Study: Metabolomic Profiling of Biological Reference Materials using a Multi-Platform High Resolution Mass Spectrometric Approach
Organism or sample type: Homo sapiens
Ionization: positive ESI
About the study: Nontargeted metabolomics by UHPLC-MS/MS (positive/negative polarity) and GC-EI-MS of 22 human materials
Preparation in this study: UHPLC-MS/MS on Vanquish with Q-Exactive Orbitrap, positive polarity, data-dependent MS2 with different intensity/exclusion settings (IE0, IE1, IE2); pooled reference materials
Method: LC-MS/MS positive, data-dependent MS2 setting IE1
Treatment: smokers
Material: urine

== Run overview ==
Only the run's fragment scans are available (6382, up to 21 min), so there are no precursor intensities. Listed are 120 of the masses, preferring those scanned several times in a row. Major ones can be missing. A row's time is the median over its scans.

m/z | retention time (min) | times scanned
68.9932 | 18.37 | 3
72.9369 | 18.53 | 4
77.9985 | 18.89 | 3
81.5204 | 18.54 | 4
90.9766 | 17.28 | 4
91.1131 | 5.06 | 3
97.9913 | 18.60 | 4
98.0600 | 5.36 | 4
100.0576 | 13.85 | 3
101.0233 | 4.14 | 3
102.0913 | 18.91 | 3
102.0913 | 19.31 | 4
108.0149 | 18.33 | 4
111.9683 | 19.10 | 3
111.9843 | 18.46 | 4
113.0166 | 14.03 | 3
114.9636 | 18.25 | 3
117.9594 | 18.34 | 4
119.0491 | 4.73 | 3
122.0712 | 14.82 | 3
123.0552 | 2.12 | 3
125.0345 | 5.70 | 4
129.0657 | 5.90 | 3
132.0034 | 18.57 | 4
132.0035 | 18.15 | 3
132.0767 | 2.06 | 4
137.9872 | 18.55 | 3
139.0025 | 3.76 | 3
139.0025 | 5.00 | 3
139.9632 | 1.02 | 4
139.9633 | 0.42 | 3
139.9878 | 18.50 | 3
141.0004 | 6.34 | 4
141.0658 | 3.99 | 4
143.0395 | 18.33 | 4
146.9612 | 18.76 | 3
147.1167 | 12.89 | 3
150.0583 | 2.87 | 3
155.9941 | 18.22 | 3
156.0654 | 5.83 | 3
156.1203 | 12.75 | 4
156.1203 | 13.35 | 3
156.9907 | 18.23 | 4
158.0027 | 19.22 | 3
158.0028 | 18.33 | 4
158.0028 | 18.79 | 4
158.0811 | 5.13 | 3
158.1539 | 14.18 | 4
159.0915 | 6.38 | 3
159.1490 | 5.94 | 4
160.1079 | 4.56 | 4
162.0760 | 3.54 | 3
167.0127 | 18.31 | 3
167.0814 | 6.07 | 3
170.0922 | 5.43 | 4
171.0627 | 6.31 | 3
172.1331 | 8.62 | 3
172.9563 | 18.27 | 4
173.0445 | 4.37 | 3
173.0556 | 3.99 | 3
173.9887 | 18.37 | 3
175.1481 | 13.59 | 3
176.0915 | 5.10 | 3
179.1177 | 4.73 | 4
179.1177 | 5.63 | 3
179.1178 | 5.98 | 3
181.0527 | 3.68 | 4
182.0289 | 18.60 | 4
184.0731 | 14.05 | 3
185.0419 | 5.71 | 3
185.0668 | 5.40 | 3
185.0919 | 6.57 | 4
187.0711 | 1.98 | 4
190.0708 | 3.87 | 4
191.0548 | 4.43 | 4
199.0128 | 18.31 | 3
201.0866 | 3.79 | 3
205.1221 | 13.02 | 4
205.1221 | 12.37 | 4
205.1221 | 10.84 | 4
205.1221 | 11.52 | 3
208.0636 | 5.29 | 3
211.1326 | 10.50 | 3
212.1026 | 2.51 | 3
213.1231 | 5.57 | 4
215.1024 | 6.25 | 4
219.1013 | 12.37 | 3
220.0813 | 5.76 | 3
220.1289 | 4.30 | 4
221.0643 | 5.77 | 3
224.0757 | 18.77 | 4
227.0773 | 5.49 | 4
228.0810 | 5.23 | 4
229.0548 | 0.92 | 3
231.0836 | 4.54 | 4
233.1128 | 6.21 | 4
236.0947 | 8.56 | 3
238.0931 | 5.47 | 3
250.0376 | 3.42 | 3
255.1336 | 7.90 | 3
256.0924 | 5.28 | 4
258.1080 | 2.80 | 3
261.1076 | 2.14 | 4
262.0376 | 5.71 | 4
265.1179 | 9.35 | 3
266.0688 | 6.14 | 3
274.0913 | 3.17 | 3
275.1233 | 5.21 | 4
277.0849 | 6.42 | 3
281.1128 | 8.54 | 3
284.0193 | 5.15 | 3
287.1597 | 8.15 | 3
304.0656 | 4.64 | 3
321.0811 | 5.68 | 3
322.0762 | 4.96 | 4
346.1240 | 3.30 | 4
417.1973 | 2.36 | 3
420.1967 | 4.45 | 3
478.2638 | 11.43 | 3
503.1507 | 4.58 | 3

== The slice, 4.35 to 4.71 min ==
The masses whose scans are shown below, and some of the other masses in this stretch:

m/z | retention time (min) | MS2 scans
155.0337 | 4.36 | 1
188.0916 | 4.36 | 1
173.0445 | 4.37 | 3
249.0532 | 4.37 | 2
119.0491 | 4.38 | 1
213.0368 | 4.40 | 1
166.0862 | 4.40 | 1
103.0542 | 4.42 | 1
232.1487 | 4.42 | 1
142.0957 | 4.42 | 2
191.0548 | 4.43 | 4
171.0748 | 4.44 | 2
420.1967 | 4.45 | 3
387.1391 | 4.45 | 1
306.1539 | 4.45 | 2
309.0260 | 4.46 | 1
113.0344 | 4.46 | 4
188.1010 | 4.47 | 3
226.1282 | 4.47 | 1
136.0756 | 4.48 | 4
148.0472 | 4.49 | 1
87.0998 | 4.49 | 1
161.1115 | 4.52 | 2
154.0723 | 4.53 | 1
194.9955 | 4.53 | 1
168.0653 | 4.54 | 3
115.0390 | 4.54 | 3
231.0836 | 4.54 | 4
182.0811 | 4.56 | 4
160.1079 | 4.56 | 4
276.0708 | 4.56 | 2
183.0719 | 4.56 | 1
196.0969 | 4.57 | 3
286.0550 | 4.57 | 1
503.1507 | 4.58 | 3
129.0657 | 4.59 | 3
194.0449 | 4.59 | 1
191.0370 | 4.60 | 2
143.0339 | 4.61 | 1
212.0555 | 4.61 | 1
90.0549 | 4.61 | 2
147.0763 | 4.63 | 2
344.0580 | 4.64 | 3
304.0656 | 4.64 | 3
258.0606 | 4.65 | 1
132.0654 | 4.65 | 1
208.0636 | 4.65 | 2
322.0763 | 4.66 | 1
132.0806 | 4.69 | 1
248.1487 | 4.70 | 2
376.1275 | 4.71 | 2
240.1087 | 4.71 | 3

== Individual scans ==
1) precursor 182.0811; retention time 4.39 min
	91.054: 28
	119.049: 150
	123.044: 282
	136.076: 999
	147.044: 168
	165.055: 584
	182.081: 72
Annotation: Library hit: Tyrosine; C9H11NO3; [M+H]+; NC(Cc1ccc(O)cc1)C(=O)O. Isomers are not excluded.
Peak assignments: 182.081 = precursor; 165.055 = C9H9O3+ (NH3 lost); 147.044 = C9H7O2+ (H2O + NH3 lost); 136.076 = C8H10NO+ (CH2O2 lost); 123.044 = C7H7O2+ (C2H5NO lost); 119.049 = C8H7O+ (CH5NO2 lost); 91.054 = C7H7+ (C2H5NO3 lost)

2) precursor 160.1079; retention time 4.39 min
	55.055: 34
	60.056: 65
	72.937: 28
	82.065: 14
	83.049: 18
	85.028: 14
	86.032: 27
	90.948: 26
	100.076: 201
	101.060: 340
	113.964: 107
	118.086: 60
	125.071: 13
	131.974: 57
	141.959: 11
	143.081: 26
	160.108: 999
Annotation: Ion C6H14N3O2+, likely [M+H]+ of C6H13N3O2; structure open. Confidence 0.92.
Ranked candidates for C6H13N3O2 [M+H]+: delta-guanidinovaleric acid, N=C(N)NCCCCC(=O)O, p=49%; something else, p=51%
Peak assignments: 160.108 = precursor; 143.081 = C6H11N2O2+ (NH3 lost); 118.086 = C5H12NO2+ (CH2N2 lost); 101.060 = C5H9O2+ (CH5N3 lost); 100.076 = C5H10NO+ (CH4N2O lost); 85.028 = C4H5O2+ (C2H9N3 lost); 83.049 = C5H7O+ (CH7N3O lost); 82.065 = C5H8N+ (CH6N2O2 lost); 55.055 = C4H7+

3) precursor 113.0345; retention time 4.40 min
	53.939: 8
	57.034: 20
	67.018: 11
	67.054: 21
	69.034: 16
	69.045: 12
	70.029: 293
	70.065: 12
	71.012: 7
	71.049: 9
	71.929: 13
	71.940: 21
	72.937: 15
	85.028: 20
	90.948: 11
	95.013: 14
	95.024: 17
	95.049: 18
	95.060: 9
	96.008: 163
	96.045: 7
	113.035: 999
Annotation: [M+H]+, C4H4N2O2, O=c1cc[nH]c(=O)[nH]1, Uracil [level 2].
Peak assignments: 113.035 = precursor; 96.008 = C4H2NO2+ (NH3 lost); 95.024 = C4H3N2O+ (H2O lost); 70.029 = C3H4NO+ (HNCO lost); 69.045 = C3H5N2+ (CO2 lost)

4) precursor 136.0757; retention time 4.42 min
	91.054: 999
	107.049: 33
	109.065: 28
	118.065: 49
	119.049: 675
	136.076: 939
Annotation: Ion formula C8H10NO+; adduct and structure open. Possibly formed in the source. Confidence 1.00.
Peak assignments: 136.076 = precursor; 119.049 = C8H7O+ (NH3 lost); 118.065 = C8H8N+ (H2O lost); 91.054 = C7H7+ (CH3NO lost)

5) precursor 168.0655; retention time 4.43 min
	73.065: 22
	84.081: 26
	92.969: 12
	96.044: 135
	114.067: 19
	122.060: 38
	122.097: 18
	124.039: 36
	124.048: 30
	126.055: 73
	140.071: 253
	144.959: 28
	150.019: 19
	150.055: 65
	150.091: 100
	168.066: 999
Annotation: Ion formula C8H10NO3+; adduct and structure open. Confidence 0.99.
Peak assignments: 168.066 = precursor; 150.055 = C8H8NO2+ (H2O lost); 140.071 = C7H10NO2+ (CO lost); 126.055 = C6H8NO2+ (C2H2O lost); 124.039 = C6H6NO2+ (C2H4O lost); 122.060 = C7H8NO+ (CH2O2 lost); 96.044 = C5H6NO+ (C3H4O2 lost); 84.081 = C5H10N+ (C3O3 lost)

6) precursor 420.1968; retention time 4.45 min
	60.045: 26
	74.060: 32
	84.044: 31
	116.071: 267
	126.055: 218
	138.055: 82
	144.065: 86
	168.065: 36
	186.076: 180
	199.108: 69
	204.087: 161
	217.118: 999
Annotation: Ion C17H30N3O9+, likely [M+H]+ of C17H29N3O9; structure open. Confidence 1.00.
Ranked candidates for C17H29N3O9 [M+H]+: CC(=O)NC1C(OC(C)C(N)C(=O)N2CCCC2C(=O)O)OC(CO)C(O)C1O (in silico), p=20%; something else, p=80%
Peak assignments: 217.118 = C9H17N2O4+; 204.087 = C8H14NO5+; 199.108 = C9H15N2O3+; 186.076 = C8H12NO4+; 144.065 = C6H10NO3+; 138.055 = C7H8NO2+; 126.055 = C6H8NO2+; 116.071 = C5H10NO2+

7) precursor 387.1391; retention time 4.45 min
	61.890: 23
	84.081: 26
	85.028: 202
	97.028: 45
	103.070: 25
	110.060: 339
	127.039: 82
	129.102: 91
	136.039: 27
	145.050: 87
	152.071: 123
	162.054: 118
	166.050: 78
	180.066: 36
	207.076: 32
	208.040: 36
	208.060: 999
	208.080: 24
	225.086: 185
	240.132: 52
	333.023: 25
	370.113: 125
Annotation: Ion formula C16H23N2O9+; adduct and structure open. Confidence 1.00.
Peak assignments: 370.113 = C16H20NO9+ (NH3 lost); 225.086 = C10H13N2O4+; 208.060 = C10H10NO4+; 166.050 = C8H8NO3+; 162.054 = C9H8NO2+; 152.071 = C8H10NO2+; 145.050 = C6H9O4+; 129.102 = C6H13N2O+; 127.039 = C6H7O3+; 110.060 = C6H8NO+; 97.028 = C5H5O2+; 85.028 = C4H5O2+

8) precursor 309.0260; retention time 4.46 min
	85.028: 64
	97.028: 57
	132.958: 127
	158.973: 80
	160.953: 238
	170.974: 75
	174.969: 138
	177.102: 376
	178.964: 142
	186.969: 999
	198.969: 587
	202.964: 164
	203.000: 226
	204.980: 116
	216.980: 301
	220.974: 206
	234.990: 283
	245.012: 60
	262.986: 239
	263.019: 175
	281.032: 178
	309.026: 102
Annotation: Reads as inorganic or metal-containing ion. Confidence 0.80.

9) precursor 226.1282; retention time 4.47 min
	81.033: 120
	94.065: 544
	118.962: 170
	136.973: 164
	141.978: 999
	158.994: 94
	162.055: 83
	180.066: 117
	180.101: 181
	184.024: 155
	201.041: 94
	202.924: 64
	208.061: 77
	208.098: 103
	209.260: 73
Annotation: No formula scored well. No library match.

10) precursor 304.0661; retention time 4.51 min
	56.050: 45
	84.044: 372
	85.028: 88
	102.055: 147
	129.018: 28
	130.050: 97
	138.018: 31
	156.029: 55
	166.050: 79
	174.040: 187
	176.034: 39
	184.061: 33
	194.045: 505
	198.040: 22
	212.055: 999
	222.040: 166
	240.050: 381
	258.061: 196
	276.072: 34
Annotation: Ion formula C11H14NO9+; adduct and structure open. Confidence 1.00.
Ranked candidates: O=C(O)CCC(C(=O)O)N1C(=O)CC(O)(CC(=O)O)C1=O as [M+H]+, p=16%; O=C(O)CCC(NC(=O)CC(O)(CC(=O)O)C(=O)O)C(=O)O as [M+H-H2O]+, p=7%; something else, p=77%
Peak assignments: 258.061 = C10H12NO7+ (CH2O2 lost); 240.050 = C10H10NO6+ (CH2O2 + H2O lost); 222.040 = C10H8NO5+; 212.055 = C9H10NO5+ (C2H4O4 lost); 194.045 = C9H8NO4+; 174.040 = C6H8NO5+; 166.050 = C8H8NO3+; 156.029 = C6H6NO4+; 130.050 = C5H8NO3+; 102.055 = C4H8NO2+; 85.028 = C4H5O2+; 84.044 = C4H6NO+; 56.050 = C3H6N+

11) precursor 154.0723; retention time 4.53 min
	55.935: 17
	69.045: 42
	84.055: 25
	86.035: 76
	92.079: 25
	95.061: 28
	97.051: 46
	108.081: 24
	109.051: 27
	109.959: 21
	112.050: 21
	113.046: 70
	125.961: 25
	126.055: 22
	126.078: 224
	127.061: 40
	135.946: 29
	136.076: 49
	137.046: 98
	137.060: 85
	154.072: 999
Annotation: Ion formula C5H8N5O+; adduct and structure open. Confidence 0.98.
Peak assignments: 154.072 = precursor; 137.046 = C5H5N4O+ (NH3 lost); 127.061 = C4H7N4O+ (HCN lost); 112.050 = C4H6N3O+ (CH2N2 lost); 109.051 = C4H5N4+ (CH3NO lost); 84.055 = C3H6N3+ (C2H2N2O lost); 69.045 = C3H5N2+ (C2H3N3O lost)

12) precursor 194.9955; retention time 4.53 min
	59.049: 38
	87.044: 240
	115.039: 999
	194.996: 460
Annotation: Neutral losses: SO3 to 115.039. Ranked ion formulas (unconfirmed): C5H7O6S+ 0.84. If right, neutral C5H6O6S, [M+H]+. Under C5H7O6S+: peaks explained: 115.039 C5H7O3+, 87.044 C4H7O2+. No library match.

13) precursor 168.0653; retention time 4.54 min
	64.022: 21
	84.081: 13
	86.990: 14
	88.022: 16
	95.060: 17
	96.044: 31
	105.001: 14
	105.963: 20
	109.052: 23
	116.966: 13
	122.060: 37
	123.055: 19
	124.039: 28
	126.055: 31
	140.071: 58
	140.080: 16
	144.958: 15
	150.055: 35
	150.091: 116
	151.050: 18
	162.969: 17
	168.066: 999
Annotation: Ion formula C8H10NO3+; adduct and structure open.

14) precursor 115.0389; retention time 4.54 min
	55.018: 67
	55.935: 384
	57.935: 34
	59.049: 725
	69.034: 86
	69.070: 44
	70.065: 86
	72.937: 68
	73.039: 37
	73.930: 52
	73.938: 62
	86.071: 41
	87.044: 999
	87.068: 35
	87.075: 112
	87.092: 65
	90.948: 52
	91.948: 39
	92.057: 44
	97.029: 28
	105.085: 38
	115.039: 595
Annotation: Ion C5H7O3+, likely [M+H]+ of C5H6O3; structure open. Confidence 0.93.
Peak assignments: 115.039 = precursor; 87.044 = C4H7O2+ (CO lost); 69.034 = C4H5O+ (CH2O2 lost); 59.049 = C3H7O+ (C2O2 lost); 55.018 = C3H3O+ (C2H4O2 lost)

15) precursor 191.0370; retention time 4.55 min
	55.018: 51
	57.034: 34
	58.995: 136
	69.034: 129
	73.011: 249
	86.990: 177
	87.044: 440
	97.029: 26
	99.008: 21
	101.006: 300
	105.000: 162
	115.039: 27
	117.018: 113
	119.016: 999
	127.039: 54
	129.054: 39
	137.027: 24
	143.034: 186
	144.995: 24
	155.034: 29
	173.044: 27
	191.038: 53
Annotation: Ion formula C7H11O4S+; adduct and structure open. Confidence 0.97.
Ranked candidates for C7H12O5S [M+H-H2O]+: O=C(O)CCCS(=O)CCC(=O)O (in silico), p=12%; something else, p=88%
Peak assignments: 191.038 = precursor; 143.034 = C6H7O4+ (CH4S lost); 127.039 = C6H7O3+ (CH4OS lost); 119.016 = C4H7O2S+ (C3H4O2 lost); 117.018 = C4H5O4+ (C3H6S lost); 105.000 = C3H5O2S+ (C4H6O2 lost); 101.006 = C4H5OS+ (C3H6O3 lost); 87.044 = C4H7O2+; 86.990 = C3H3OS+; 73.011 = C3H5S+; 69.034 = C4H5O+; 58.995 = C2H3S+; 55.018 = C3H3O+

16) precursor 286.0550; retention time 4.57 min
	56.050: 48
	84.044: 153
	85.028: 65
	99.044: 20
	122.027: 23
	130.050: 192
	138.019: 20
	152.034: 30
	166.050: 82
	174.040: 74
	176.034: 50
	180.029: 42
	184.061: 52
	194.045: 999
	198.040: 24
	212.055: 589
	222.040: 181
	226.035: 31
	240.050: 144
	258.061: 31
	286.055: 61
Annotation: Ion formula C11H12NO8+; adduct and structure open. Confidence 0.99. Class: Carboxylic acids and derivatives.
Ranked candidates: 2-(4-carboxy-2,6-dioxo-3H-pyridin-1-yl)pentanedioic acid, O=C(O)CCC(C(=O)O)N1C(=O)C=C(C(=O)O)CC1=O as [M+H]+, p=8%; O=C(O)CCC(C(=O)O)N1C(=O)CC(O)(CC(=O)O)C1=O as [M+H-H2O]+, p=6%; something else, p=86%
Peak assignments: 286.055 = precursor; 240.050 = C10H10NO6+ (CH2O2 lost); 222.040 = C10H8NO5+ (CH2O2 + H2O lost); 212.055 = C9H10NO5+ (C2H2O3 lost); 194.045 = C9H8NO4+ (C2H4O4 lost); 184.061 = C8H10NO4+; 180.029 = C8H6NO4+; 176.034 = C9H6NO3+; 174.040 = C6H8NO5+; 166.050 = C8H8NO3+; 130.050 = C5H8NO3+; 85.028 = C4H5O2+; 84.044 = C4H6NO+; 56.050 = C3H6N+

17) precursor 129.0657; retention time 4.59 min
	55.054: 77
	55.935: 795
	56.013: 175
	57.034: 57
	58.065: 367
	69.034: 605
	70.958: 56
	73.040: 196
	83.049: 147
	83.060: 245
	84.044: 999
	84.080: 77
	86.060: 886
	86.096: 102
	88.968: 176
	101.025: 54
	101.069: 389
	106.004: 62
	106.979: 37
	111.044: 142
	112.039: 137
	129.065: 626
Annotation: [M+H]+ of C5H8N2O2; best candidate, uncertain: 5,6-dihydro thymine, CC1CNC(=O)NC1=O. Confidence 0.68.
Ranked candidates for C5H8N2O2 [M+H]+: 5,6-dihydro thymine, CC1CNC(=O)NC1=O, p=68%; something else, p=32%
Peak assignments: 129.065 = precursor; 112.039 = C5H6NO2+ (NH3 lost); 86.060 = C4H8NO+ (HNCO lost); 84.044 = C4H6NO+ (CH3NO lost); 83.060 = C4H7N2+ (CH2O2 lost); 73.040 = C2H5N2O+ (C3H4O lost); 69.034 = C4H5O+ (CH4N2O lost); 58.065 = C3H8N+ (C2HNO2 lost); 57.034 = C3H5O+ (C2H4N2O lost); 56.013 = C2H2NO+ (C3H7NO lost); 55.054 = C4H7+ (CH2N2O2 lost)

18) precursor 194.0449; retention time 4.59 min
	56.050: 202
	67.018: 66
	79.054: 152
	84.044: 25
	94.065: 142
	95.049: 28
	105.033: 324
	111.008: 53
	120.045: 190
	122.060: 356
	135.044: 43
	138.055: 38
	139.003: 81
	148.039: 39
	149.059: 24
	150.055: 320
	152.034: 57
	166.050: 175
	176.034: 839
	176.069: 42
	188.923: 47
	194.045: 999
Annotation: Ion formula C9H8NO4+; adduct and structure open. Confidence 0.99.
Peak assignments: 194.045 = precursor; 176.034 = C9H6NO3+ (H2O lost); 166.050 = C8H8NO3+ (CO lost); 152.034 = C7H6NO3+ (C2H2O lost); 150.055 = C8H8NO2+ (CO2 lost); 148.039 = C8H6NO2+ (CH2O2 lost); 138.055 = C7H8NO2+ (C2O2 lost); 135.044 = C8H7O2+ (CHNO2 lost); 122.060 = C7H8NO+ (C2O3 lost); 120.045 = C7H6NO+ (C2H2O3 lost); 111.008 = C5H3O3+ (C4H5NO lost); 105.033 = C7H5O+ (C2H3NO3 lost); 94.065 = C6H8N+ (C3O4 lost); 79.054 = C6H7+; 67.018 = C4H3O+

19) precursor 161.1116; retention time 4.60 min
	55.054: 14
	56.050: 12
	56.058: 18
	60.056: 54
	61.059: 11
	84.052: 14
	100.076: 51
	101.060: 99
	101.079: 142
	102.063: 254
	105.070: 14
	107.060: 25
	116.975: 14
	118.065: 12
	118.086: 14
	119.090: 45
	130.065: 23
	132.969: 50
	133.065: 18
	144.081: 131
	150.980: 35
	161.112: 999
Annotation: Best ion formula, uncertain: C6H14N3O2+. The selected precursor is its M+1 isotope peak.

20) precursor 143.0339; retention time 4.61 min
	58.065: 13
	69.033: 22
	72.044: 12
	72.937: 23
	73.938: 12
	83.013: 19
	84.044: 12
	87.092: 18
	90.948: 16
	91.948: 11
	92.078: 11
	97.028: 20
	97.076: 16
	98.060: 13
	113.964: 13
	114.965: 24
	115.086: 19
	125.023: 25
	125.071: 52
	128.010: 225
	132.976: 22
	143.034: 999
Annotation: Ion C6H7O4+, likely [M+H]+ of C6H6O4; structure open. Confidence 0.96.
Peak assignments: 143.034 = precursor; 128.010 = C5H4O4+•; 125.023 = C6H5O3+ (H2O lost); 97.028 = C5H5O2+ (CH2O2 lost); 83.013 = C4H3O2+ (C2H4O2 lost); 69.033 = C4H5O+ (C2H2O3 lost)

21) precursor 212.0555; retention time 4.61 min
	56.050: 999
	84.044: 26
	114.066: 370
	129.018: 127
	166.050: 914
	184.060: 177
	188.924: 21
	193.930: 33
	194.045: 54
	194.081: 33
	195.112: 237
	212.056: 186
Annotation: Ion formula C9H10NO5+; adduct and structure open. Confidence 0.99. Class: Carboxylic acids and derivatives.
Peak assignments: 212.056 = precursor; 194.045 = C9H8NO4+ (H2O lost); 184.060 = C8H10NO4+ (CO lost); 166.050 = C8H8NO3+ (CH2O2 lost); 129.018 = C5H5O4+ (C4H5NO lost); 56.050 = C3H6N+

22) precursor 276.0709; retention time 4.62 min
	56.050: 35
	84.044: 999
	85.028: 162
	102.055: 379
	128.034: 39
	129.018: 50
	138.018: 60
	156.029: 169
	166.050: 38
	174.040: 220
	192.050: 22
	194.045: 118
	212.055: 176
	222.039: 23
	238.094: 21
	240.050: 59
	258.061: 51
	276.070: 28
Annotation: Ion formula C10H14NO8+; adduct and structure open. Confidence 1.00. Class: Carboxylic acids and derivatives.
Peak assignments: 276.070 = precursor; 258.061 = C10H12NO7+ (H2O lost); 240.050 = C10H10NO6+ (2 H2O lost); 212.055 = C9H10NO5+ (CH2O2 + H2O lost); 194.045 = C9H8NO4+; 174.040 = C6H8NO5+; 156.029 = C6H6NO4+; 138.018 = C6H4NO3+; 129.018 = C5H5O4+; 102.055 = C4H8NO2+; 85.028 = C4H5O2+; 84.044 = C4H6NO+

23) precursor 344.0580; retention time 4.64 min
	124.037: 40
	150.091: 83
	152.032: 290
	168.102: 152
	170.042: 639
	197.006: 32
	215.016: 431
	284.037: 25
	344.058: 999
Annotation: Ion C11H15NNaO10+, likely [M+Na]+ of C11H15NO10; structure open. Confidence 0.96.
Ranked candidates for C11H15NO10 [M+Na]+: O=C(O)CCC(NC(=O)CC(O)(CC(=O)O)C(=O)O)C(=O)O, p=16%; O=C(O)CCC(NC(=O)C(O)(CC(=O)O)CC(=O)O)C(=O)O, p=5%; NC(CCC(=O)OC(CC(=O)O)(CC(=O)O)C(=O)O)C(=O)O, p=5%; NC(CCC(=O)O)C(=O)OC(CC(=O)O)(CC(=O)O)C(=O)O, p=4%; something else, p=70%
Peak assignments: 344.058 = precursor; 215.016 = C6H8NaO7+; 197.006 = C6H6NaO6+; 170.042 = C5H9NNaO4+; 152.032 = C5H7NNaO3+; 124.037 = C4H7NNaO2+

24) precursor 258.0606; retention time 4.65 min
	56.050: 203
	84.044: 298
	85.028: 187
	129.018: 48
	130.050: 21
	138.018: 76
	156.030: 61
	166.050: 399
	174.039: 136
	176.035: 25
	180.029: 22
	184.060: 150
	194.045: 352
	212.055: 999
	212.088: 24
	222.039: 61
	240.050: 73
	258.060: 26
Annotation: Ion formula C10H12NO7+; adduct and structure open. Confidence 1.00.
Peak assignments: 258.060 = precursor; 240.050 = C10H10NO6+ (H2O lost); 222.039 = C10H8NO5+ (2 H2O lost); 212.055 = C9H10NO5+ (CH2O2 lost); 194.045 = C9H8NO4+ (CH2O2 + H2O lost); 184.060 = C8H10NO4+ (C2H2O3 lost); 174.039 = C6H8NO5+ (C4H4O2 lost); 166.050 = C8H8NO3+ (C2H4O4 lost); 156.030 = C6H6NO4+; 138.018 = C6H4NO3+; 129.018 = C5H5O4+; 85.028 = C4H5O2+; 84.044 = C4H6NO+; 56.050 = C3H6N+

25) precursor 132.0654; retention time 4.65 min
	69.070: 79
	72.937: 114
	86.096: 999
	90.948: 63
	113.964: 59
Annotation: Ion formula C5H10NO3+; adduct and structure open. Much of the strong signal is not assigned to this ion.

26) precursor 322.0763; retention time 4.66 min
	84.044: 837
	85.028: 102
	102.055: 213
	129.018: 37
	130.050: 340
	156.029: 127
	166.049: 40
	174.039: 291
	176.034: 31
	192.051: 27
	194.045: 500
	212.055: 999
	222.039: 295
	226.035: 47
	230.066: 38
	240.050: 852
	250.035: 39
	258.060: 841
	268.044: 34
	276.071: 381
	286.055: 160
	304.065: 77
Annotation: Comes out with scan 23, and the two masses fit one molecule, C11H15NO10, as [M+Na]+ there and [M+H]+ here. The ion is then C11H16NO10+.
Ranked candidates for C11H15NO10 [M+H]+: O=C(O)CCC(NC(=O)CC(O)(CC(=O)O)C(=O)O)C(=O)O, p=37%; O=C(O)CCC(NC(=O)C(O)(CC(=O)O)CC(=O)O)C(=O)O, p=11%; NC(CCC(=O)O)C(=O)OC(CC(=O)O)(CC(=O)O)C(=O)O, p=6%; something else, p=46%
Peak assignments: 304.065 = C11H14NO9+ (H2O lost); 286.055 = C11H12NO8+ (2 H2O lost); 276.071 = C10H14NO8+ (CH2O2 lost); 258.060 = C10H12NO7+ (CH2O2 + H2O lost); 240.050 = C10H10NO6+; 226.035 = C9H8NO6+; 222.039 = C10H8NO5+; 212.055 = C9H10NO5+; 194.045 = C9H8NO4+; 174.039 = C6H8NO5+; 156.029 = C6H6NO4+; 130.050 = C5H8NO3+; 102.055 = C4H8NO2+; 85.028 = C4H5O2+; 84.044 = C4H6NO+

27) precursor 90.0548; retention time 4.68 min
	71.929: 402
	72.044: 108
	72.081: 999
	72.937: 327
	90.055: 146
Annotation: Ion C3H8NO2+, likely [M+H]+ of C3H7NO2; structure open. Much of the strong signal is not assigned to this ion.

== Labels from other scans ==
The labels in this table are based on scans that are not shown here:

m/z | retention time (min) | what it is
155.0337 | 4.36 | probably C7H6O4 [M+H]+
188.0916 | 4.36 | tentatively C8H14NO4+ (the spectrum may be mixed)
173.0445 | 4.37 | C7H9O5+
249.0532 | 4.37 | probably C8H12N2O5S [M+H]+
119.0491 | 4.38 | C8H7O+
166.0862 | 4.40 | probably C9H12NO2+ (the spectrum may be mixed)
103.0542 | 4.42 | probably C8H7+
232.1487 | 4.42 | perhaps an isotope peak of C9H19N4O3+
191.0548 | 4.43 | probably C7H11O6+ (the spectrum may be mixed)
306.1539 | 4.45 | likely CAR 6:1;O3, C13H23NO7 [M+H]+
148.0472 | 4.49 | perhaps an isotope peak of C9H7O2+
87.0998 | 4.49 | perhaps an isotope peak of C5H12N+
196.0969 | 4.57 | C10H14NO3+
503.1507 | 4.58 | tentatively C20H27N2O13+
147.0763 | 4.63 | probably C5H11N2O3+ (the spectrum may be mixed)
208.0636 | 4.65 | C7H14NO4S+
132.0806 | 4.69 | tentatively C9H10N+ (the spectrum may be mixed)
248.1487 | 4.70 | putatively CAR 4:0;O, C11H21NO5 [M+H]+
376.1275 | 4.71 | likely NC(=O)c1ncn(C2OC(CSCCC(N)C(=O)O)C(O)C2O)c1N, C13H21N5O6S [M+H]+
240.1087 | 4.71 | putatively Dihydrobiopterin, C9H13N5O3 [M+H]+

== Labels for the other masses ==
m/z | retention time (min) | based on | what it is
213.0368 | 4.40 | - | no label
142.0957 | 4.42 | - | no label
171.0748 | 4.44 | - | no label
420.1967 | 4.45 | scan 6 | probably C17H29N3O9 [M+H]+
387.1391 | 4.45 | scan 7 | C16H23N2O9+
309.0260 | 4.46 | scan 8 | probably an inorganic or metal-containing ion
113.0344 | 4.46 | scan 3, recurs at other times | putatively Uracil, C4H4N2O2 [M+H]+ (perhaps background, or a peak's tail)
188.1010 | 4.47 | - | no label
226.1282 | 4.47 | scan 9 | no label
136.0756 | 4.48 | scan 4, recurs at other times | C8H10NO+ (perhaps background, or a peak's tail)
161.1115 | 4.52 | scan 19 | perhaps an isotope peak of C6H14N3O2+
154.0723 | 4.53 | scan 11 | C5H8N5O+
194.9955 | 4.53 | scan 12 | no label
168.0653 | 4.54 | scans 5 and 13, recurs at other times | C8H10NO3+ (perhaps background, or a peak's tail)
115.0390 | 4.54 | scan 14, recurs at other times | probably C5H6O3 [M+H]+ (perhaps background, or a peak's tail)
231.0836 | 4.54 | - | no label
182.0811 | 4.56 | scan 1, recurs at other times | putatively Tyrosine, C9H11NO3 [M+H]+ (perhaps background, or a peak's tail)
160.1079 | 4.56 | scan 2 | probably C6H13N3O2 [M+H]+
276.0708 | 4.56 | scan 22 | C10H14NO8+
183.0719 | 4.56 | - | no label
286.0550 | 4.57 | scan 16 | C11H12NO8+
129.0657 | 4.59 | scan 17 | tentatively 5,6-dihydro thymine, C5H8N2O2 [M+H]+
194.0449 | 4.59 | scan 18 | C9H8NO4+
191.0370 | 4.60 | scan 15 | C7H11O4S+
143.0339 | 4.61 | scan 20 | probably C6H6O4 [M+H]+
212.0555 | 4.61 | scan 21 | C9H10NO5+
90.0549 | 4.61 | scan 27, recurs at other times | probably C3H7NO2 [M+H]+ (the spectrum may be mixed) (perhaps background, or a peak's tail)
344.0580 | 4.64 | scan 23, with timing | probably [M+Na]+ of the molecule that gives 322.0763 (C11H15NO10)
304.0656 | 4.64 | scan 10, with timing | probably [M+H-H2O]+ of the molecule that gives 322.0763 (C11H15NO10)
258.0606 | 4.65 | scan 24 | C10H12NO7+
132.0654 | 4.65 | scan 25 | probably C5H10NO3+ (the spectrum may be mixed)
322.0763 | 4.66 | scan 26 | probably C11H15NO10 [M+H]+

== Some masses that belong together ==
- At 4.66 min, 3 masses probably come from one molecule, C11H15NO10: 322.0763 [M+H]+, 344.0580 [M+Na]+ and 304.0656 [M+H-H2O]+.